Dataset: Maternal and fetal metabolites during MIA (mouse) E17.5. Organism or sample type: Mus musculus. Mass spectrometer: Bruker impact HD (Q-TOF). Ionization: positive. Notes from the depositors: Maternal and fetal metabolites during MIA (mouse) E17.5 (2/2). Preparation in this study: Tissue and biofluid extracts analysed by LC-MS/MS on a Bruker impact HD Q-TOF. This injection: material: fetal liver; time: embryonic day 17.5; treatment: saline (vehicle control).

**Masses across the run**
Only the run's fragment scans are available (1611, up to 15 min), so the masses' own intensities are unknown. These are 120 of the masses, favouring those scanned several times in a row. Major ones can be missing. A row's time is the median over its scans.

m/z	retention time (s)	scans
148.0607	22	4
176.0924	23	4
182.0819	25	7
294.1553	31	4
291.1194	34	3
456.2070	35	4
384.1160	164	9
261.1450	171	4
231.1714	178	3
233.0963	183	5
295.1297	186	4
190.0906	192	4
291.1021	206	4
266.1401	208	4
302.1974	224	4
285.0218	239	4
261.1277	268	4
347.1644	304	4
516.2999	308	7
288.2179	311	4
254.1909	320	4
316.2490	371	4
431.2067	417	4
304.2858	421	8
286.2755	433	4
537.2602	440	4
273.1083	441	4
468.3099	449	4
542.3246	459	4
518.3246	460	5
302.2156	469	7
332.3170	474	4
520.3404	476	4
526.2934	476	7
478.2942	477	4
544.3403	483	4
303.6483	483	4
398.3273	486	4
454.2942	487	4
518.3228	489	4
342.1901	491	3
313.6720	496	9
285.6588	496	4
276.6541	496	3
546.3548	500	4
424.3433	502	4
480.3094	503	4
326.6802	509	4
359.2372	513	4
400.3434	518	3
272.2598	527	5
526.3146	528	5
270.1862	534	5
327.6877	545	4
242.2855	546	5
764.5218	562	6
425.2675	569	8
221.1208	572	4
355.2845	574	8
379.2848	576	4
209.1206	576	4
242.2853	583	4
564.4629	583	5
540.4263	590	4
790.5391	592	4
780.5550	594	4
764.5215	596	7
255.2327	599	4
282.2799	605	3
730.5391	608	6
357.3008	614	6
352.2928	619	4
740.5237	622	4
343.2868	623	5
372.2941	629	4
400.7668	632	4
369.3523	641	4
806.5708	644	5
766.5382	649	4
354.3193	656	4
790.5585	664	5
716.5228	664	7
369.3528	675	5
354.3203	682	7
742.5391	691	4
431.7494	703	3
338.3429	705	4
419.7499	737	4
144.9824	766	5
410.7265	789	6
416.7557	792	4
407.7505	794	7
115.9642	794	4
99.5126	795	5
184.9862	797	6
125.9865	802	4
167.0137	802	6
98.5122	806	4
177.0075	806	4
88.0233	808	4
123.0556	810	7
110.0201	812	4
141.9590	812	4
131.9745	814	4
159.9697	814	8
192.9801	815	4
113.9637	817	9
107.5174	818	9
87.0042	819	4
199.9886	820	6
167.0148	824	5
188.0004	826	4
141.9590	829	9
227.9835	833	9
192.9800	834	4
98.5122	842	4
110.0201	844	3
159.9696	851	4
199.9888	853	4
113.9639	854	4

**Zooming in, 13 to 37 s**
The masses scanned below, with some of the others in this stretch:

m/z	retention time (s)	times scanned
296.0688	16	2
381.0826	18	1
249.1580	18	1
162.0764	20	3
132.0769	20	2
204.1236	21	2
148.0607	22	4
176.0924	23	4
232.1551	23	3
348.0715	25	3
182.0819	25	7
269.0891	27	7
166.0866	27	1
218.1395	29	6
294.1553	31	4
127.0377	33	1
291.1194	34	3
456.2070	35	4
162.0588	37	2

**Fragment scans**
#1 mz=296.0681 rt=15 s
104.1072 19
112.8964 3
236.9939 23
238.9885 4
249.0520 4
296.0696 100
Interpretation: Losses from the precursor: C3H9N to 236.9939.

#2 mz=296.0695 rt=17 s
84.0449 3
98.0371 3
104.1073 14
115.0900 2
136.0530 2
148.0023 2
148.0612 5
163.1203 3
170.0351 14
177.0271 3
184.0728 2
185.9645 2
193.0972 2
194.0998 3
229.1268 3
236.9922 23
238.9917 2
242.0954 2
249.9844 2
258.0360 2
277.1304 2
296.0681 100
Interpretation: Low-mass fragments fit 84.0449 C4H6NO+.

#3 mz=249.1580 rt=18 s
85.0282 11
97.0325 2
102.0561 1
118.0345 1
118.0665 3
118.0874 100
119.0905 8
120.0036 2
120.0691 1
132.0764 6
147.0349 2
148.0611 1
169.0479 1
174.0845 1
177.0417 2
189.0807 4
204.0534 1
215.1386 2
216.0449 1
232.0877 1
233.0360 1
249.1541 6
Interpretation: Low-mass fragments fit 118.0874 C5H12NO2+, 85.0282 C4H5O2+. Candidate ion formulas, none certain: C14H21N2O2+ 0.16.

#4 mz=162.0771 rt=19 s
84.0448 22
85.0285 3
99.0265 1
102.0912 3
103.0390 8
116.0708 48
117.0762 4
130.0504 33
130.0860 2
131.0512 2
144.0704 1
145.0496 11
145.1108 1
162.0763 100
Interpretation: C6H12NO4+; most likely C6H11NO4 as [M+H]+. No structure assigned. Confidence 1.00.
Fragment ions:
  84.0448: C4H6NO+ (C2H6O3 lost)
  85.0285: C4H5O2+ (C2H7NO2 lost)
  103.0390: C4H7O3+ (C2H5NO lost)
  116.0708: C5H10NO2+ (CH2O2 lost)
  130.0504: C5H8NO3+ (CH4O lost)
  145.0496: C6H9O4+ (NH3 lost)
  162.0763: C6H12NO4+ precursor

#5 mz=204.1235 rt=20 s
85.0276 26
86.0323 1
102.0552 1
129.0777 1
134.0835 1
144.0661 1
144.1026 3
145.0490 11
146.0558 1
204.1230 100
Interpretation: The ion is C9H18NO4+. Confidence 1.00.
Fragment ions:
  85.0276: C4H5O2+ (C5H13NO2 lost)
  144.1026: C7H14NO2+ (C2H4O2 lost)
  145.0490: C6H9O4+ (C3H9N lost)
  204.1230: C9H18NO4+ precursor

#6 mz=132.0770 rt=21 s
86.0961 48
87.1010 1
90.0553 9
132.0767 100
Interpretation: The ion is C4H10N3O2+.

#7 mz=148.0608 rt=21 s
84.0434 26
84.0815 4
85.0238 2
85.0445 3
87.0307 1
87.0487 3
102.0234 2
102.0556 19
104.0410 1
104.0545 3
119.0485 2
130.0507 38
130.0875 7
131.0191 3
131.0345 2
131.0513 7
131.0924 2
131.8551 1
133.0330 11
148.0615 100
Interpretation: Best structure, with high confidence: glutamic acid, NC(CCC(=O)O)C(=O)O (C5H9NO4, [M+H]+). Confidence 0.93. Class: Carboxylic acids and derivatives.
Chance of each structure for C5H9NO4 [M+H]+:
  glutamic acid, NC(CCC(=O)O)C(=O)O: 93%
  something else: 7%
Fragment ions:
  84.0434: C4H6NO+ (CH2O2 + H2O lost)
  102.0556: C4H8NO2+ (CH2O2 lost)
  130.0507: C5H8NO3+ (H2O lost)
  131.0345: C5H7O4+ (NH3 lost)
  148.0615: C5H10NO4+ precursor

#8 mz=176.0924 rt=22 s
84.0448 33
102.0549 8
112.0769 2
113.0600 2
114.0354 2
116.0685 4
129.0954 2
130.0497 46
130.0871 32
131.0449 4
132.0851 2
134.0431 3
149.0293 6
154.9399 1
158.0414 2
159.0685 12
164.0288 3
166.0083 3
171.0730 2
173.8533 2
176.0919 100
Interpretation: [M+H]+ of C7H13NO4; best candidate, uncertain: Poly(gamma-ethyl L-glutamate), CCOC(=O)CCC(N)C(=O)O. This scan alone may not settle the call. Confidence 0.63.
Chance of each structure for C7H13NO4 [M+H]+:
  Poly(gamma-ethyl L-glutamate), CCOC(=O)CCC(N)C(=O)O: 63%
  something else: 37%
Fragment ions:
  84.0448: C4H6NO+ (C3H8O3 lost)
  102.0549: C4H8NO2+ (C3H6O2 lost)
  112.0769: C6H10NO+ (CH2O2 + H2O lost)
  130.0497: C5H8NO3+ (C2H6O lost)
  130.0871: C6H12NO2+ (CH2O2 lost)
  176.0919: C7H14NO4+ precursor

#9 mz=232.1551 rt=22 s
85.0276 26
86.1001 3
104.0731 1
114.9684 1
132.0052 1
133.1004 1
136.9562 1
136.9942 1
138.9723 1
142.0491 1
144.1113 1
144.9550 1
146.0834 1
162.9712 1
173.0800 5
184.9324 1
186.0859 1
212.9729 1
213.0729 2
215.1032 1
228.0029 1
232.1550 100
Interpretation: The ion is C11H22NO4+. Confidence 0.93.
Fragment ions:
  85.0276: C4H5O2+ (C7H17NO2 lost)
  173.0800: C8H13O4+ (C3H9N lost)
  232.1550: C11H22NO4+ precursor

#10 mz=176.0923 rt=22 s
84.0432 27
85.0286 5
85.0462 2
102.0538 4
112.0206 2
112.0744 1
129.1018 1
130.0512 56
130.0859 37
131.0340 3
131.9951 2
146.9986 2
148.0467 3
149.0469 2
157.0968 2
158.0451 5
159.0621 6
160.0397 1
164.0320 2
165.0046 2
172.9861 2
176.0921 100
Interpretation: [M+H]+ of C7H13NO4, probably Poly(gamma-ethyl L-glutamate), CCOC(=O)CCC(N)C(=O)O. Confidence 0.74.
Chance of each structure for C7H13NO4 [M+H]+:
  Poly(gamma-ethyl L-glutamate), CCOC(=O)CCC(N)C(=O)O: 74%
  something else: 26%
Fragment ions:
  84.0432: C4H6NO+ (C3H8O3 lost)
  85.0286: C4H5O2+ (C3H9NO2 lost)
  102.0538: C4H8NO2+ (piece *CCC(N)C(=O)O)
  130.0512: C5H8NO3+ (C2H6O lost)
  130.0859: C6H12NO2+ (CH2O2 lost)
  131.0340: C5H7O4+ (C2H7N lost)
  176.0921: C7H14NO4+ precursor

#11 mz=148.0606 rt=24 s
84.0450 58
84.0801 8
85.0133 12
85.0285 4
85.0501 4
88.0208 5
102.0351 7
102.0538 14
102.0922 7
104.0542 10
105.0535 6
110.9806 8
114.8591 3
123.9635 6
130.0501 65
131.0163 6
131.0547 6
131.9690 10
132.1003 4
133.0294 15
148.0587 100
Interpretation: Losses from the precursor: H2O to 130.0501, CH2O2 + H2O to 84.0450. Low-mass fragments fit 130.0501 C5H8NO3+, 105.0535 C4H9O3+, 102.0538 C4H8NO2+, 85.0285 C4H5O2+, 84.0450 C4H6NO+.

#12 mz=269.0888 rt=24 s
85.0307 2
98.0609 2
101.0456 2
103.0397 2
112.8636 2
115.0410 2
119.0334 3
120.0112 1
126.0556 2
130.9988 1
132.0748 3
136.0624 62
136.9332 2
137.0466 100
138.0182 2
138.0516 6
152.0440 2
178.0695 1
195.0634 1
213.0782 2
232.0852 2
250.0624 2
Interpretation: [M+H]+ of C10H12N4O5, probably Inosine, O=c1nc[nH]c2c1ncn2C1OC(CO)C(O)C1O. Confidence 0.89.
Chance of each structure for C10H12N4O5 [M+H]+:
  Inosine, O=c1nc[nH]c2c1ncn2C1OC(CO)C(O)C1O: 89%
  something else: 11%
Fragment ions:
  137.0466: C5H5N4O+ (piece *n1cnc2c(=O)nc[nH]c21)

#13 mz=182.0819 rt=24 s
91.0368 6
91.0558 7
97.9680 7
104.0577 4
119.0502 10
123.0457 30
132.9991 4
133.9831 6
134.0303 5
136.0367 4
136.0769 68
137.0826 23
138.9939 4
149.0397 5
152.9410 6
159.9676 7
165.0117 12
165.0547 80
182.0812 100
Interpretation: Losses from the precursor: NH3 to 165.0547, CH2O2 to 136.0769. Low-mass fragments fit 136.0769 C8H10NO+.

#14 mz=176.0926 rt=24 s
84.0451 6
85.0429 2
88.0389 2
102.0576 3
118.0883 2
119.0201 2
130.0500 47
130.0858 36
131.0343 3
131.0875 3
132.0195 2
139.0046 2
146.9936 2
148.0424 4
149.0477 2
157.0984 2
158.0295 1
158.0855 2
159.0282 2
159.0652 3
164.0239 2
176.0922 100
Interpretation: [M+H]+ of C7H13NO4; best candidate, uncertain: Poly(gamma-ethyl L-glutamate), CCOC(=O)CCC(N)C(=O)O. Confidence 0.66.
Chance of each structure for C7H13NO4 [M+H]+:
  Poly(gamma-ethyl L-glutamate), CCOC(=O)CCC(N)C(=O)O: 66%
  something else: 34%
Fragment ions:
  84.0451: C4H6NO+ (C3H8O3 lost)
  130.0500: C5H8NO3+ (C2H6O lost)
  130.0858: C6H12NO2+ (CH2O2 lost)
  131.0343: C5H7O4+ (C2H7N lost)
  159.0652: C7H11O4+ (NH3 lost)
  176.0922: C7H14NO4+ precursor

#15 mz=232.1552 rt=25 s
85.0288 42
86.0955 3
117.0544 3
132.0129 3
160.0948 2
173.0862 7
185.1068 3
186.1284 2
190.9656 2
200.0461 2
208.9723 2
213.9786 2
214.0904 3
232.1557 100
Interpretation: The ion is C11H22NO4+. This scan alone may not settle the call. Confidence 0.95.
Fragment ions:
  85.0288: C4H5O2+ (C7H17NO2 lost)
  86.0955: C5H12N+ (C6H10O4 lost)
  117.0544: C5H9O3+ (C6H13NO lost)
  232.1557: C11H22NO4+ precursor

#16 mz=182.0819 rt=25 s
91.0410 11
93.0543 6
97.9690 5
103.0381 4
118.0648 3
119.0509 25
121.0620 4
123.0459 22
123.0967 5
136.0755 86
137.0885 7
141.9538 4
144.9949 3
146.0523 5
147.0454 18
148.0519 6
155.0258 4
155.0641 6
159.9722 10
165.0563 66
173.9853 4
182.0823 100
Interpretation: Tentative composition C9H12NO3+. This scan alone may not settle the call.

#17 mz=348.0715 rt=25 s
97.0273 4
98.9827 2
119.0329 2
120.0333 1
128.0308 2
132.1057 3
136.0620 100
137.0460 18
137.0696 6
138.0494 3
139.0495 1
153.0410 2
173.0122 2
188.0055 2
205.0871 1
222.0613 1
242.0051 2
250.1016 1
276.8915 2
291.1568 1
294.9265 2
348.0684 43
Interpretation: [M+H]+ of C10H14N5O7P, probably adenosine 5'-monophosphate, Nc1ncnc2c1ncn2C1OC(COP(=O)(O)O)C(O)C1O. Confidence 0.79. Class: Purine nucleotides.
Chance of each structure for C10H14N5O7P [M+H]+:
  adenosine 5'-monophosphate, Nc1ncnc2c1ncn2C1OC(COP(=O)(O)O)C(O)C1O: 79%
  3'-AMP, Nc1ncnc2c1ncn2C1OC(CO)C(OP(=O)(O)O)C1O: 3%
  something else: 18%
Fragment ions:
  136.0620: C5H6N5+ protonated adenine
  137.0460: C5H5N4O+
  348.0684: C10H15N5O7P+ precursor

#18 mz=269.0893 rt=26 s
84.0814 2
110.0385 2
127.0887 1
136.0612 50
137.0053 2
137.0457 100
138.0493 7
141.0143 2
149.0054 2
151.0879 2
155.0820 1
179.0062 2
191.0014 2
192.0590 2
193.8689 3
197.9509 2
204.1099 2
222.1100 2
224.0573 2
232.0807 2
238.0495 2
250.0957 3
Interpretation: [M+H]+ of C10H12N4O5, probably Inosine, O=c1nc[nH]c2c1ncn2C1OC(CO)C(O)C1O. Confidence 0.89.
Chance of each structure for C10H12N4O5 [M+H]+:
  Inosine, O=c1nc[nH]c2c1ncn2C1OC(CO)C(O)C1O: 89%
  something else: 11%
Fragment ions:
  136.0612: C4H10NO4+ (C6H3N3O lost)
  137.0457: C5H5N4O+ (piece *n1cnc2c(=O)nc[nH]c21)

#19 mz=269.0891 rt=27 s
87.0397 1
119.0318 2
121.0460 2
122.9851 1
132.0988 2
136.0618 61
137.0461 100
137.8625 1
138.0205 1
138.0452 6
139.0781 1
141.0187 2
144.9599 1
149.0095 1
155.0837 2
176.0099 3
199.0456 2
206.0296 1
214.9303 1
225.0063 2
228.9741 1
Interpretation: [M+H]+ of C10H12N4O5, probably Inosine, O=c1nc[nH]c2c1ncn2C1OC(CO)C(O)C1O. Confidence 0.90. Class: Purine nucleosides.
Chance of each structure for C10H12N4O5 [M+H]+:
  Inosine, O=c1nc[nH]c2c1ncn2C1OC(CO)C(O)C1O: 90%
  something else: 10%
Fragment ions:
  137.0461: C5H5N4O+ (piece *n1cnc2c(=O)nc[nH]c21)

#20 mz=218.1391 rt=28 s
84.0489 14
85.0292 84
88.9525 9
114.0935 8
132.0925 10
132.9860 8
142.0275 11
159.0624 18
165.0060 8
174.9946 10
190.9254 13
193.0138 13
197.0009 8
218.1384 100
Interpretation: The ion is C10H20NO4+.

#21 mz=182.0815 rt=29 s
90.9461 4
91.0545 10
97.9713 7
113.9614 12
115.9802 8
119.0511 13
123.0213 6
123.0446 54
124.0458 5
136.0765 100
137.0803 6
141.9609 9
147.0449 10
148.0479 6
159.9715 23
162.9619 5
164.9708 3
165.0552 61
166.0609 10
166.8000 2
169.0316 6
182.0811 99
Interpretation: Losses from the precursor: NH3 to 165.0552, CH2O2 to 136.0765. Candidate ion formulas, none certain: C9H12NO3+ 0.91. If right, neutral C9H11NO3, [M+H]+. Under C9H12NO3+: peaks explained: 165.0552 C9H9O3+, 147.0449 C9H7O2+, 136.0765 C8H10NO+, 123.0446 C7H7O2+, 91.0545 C7H7+. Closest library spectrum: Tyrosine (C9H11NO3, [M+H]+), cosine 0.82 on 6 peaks; too weak to name it.

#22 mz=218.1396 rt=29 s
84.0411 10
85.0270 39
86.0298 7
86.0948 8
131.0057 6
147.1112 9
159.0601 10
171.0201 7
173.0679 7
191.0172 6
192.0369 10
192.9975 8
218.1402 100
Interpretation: The ion is C10H20NO4+.

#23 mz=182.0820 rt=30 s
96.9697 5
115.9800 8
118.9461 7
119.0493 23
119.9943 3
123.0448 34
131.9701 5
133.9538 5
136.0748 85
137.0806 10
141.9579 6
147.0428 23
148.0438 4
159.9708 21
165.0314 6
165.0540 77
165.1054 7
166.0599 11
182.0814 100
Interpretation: [M+H]+ of C9H11NO3, probably Tyrosine, NC(Cc1ccc(O)cc1)C(=O)O. Confidence 0.90. Class: Carboxylic acids and derivatives. This scan alone may not settle the call.
Chance of each structure for C9H11NO3 [M+H]+:
  Tyrosine, NC(Cc1ccc(O)cc1)C(=O)O: 90%
  something else: 10%
Fragment ions:
  119.0493: C8H7O+ (CH5NO2 lost)
  123.0448: C7H7O2+ (C2H5NO lost)
  136.0748: C8H10NO+ tyrosine immonium
  147.0428: C9H7O2+ (H2O + NH3 lost)
  165.0540: C9H9O3+ (NH3 lost)
  182.0814: C9H12NO3+ precursor

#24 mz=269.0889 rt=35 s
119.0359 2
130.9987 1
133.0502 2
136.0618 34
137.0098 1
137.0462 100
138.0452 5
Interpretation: Best structure, with high confidence: Inosine, O=c1nc[nH]c2c1ncn2C1OC(CO)C(O)C1O (C10H12N4O5, [M+H]+). Confidence 0.91.
Chance of each structure for C10H12N4O5 [M+H]+:
  Inosine, O=c1nc[nH]c2c1ncn2C1OC(CO)C(O)C1O: 91%
  something else: 9%
Fragment ions:
  137.0462: C5H5N4O+ (piece *n1cnc2c(=O)nc[nH]c21)

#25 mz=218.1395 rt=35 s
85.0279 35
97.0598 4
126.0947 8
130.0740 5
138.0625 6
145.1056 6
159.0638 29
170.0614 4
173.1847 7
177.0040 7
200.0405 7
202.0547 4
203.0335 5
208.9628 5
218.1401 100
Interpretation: Tentative composition C10H20NO4+.

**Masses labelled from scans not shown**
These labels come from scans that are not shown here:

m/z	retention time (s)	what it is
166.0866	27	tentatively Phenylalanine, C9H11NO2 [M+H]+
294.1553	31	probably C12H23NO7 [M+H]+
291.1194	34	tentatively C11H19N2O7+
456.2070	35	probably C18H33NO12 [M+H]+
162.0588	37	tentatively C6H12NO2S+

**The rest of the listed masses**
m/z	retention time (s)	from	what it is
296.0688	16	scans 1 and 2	unknown
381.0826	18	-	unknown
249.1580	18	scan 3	unknown
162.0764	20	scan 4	probably C6H11NO4 [M+H]+
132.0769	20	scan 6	probably C4H10N3O2+
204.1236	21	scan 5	C9H18NO4+
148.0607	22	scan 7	glutamic acid, C5H9NO4 [M+H]+
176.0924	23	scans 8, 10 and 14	likely Poly(gamma-ethyl L-glutamate), C7H13NO4 [M+H]+
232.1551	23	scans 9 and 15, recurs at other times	C11H22NO4+ (perhaps background, or a peak's tail)
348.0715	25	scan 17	likely adenosine 5'-monophosphate, C10H14N5O7P [M+H]+
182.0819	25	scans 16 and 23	likely Tyrosine, C9H11NO3 [M+H]+
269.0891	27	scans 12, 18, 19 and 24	likely Inosine, C10H12N4O5 [M+H]+
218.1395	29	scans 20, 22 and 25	probably C10H20NO4+
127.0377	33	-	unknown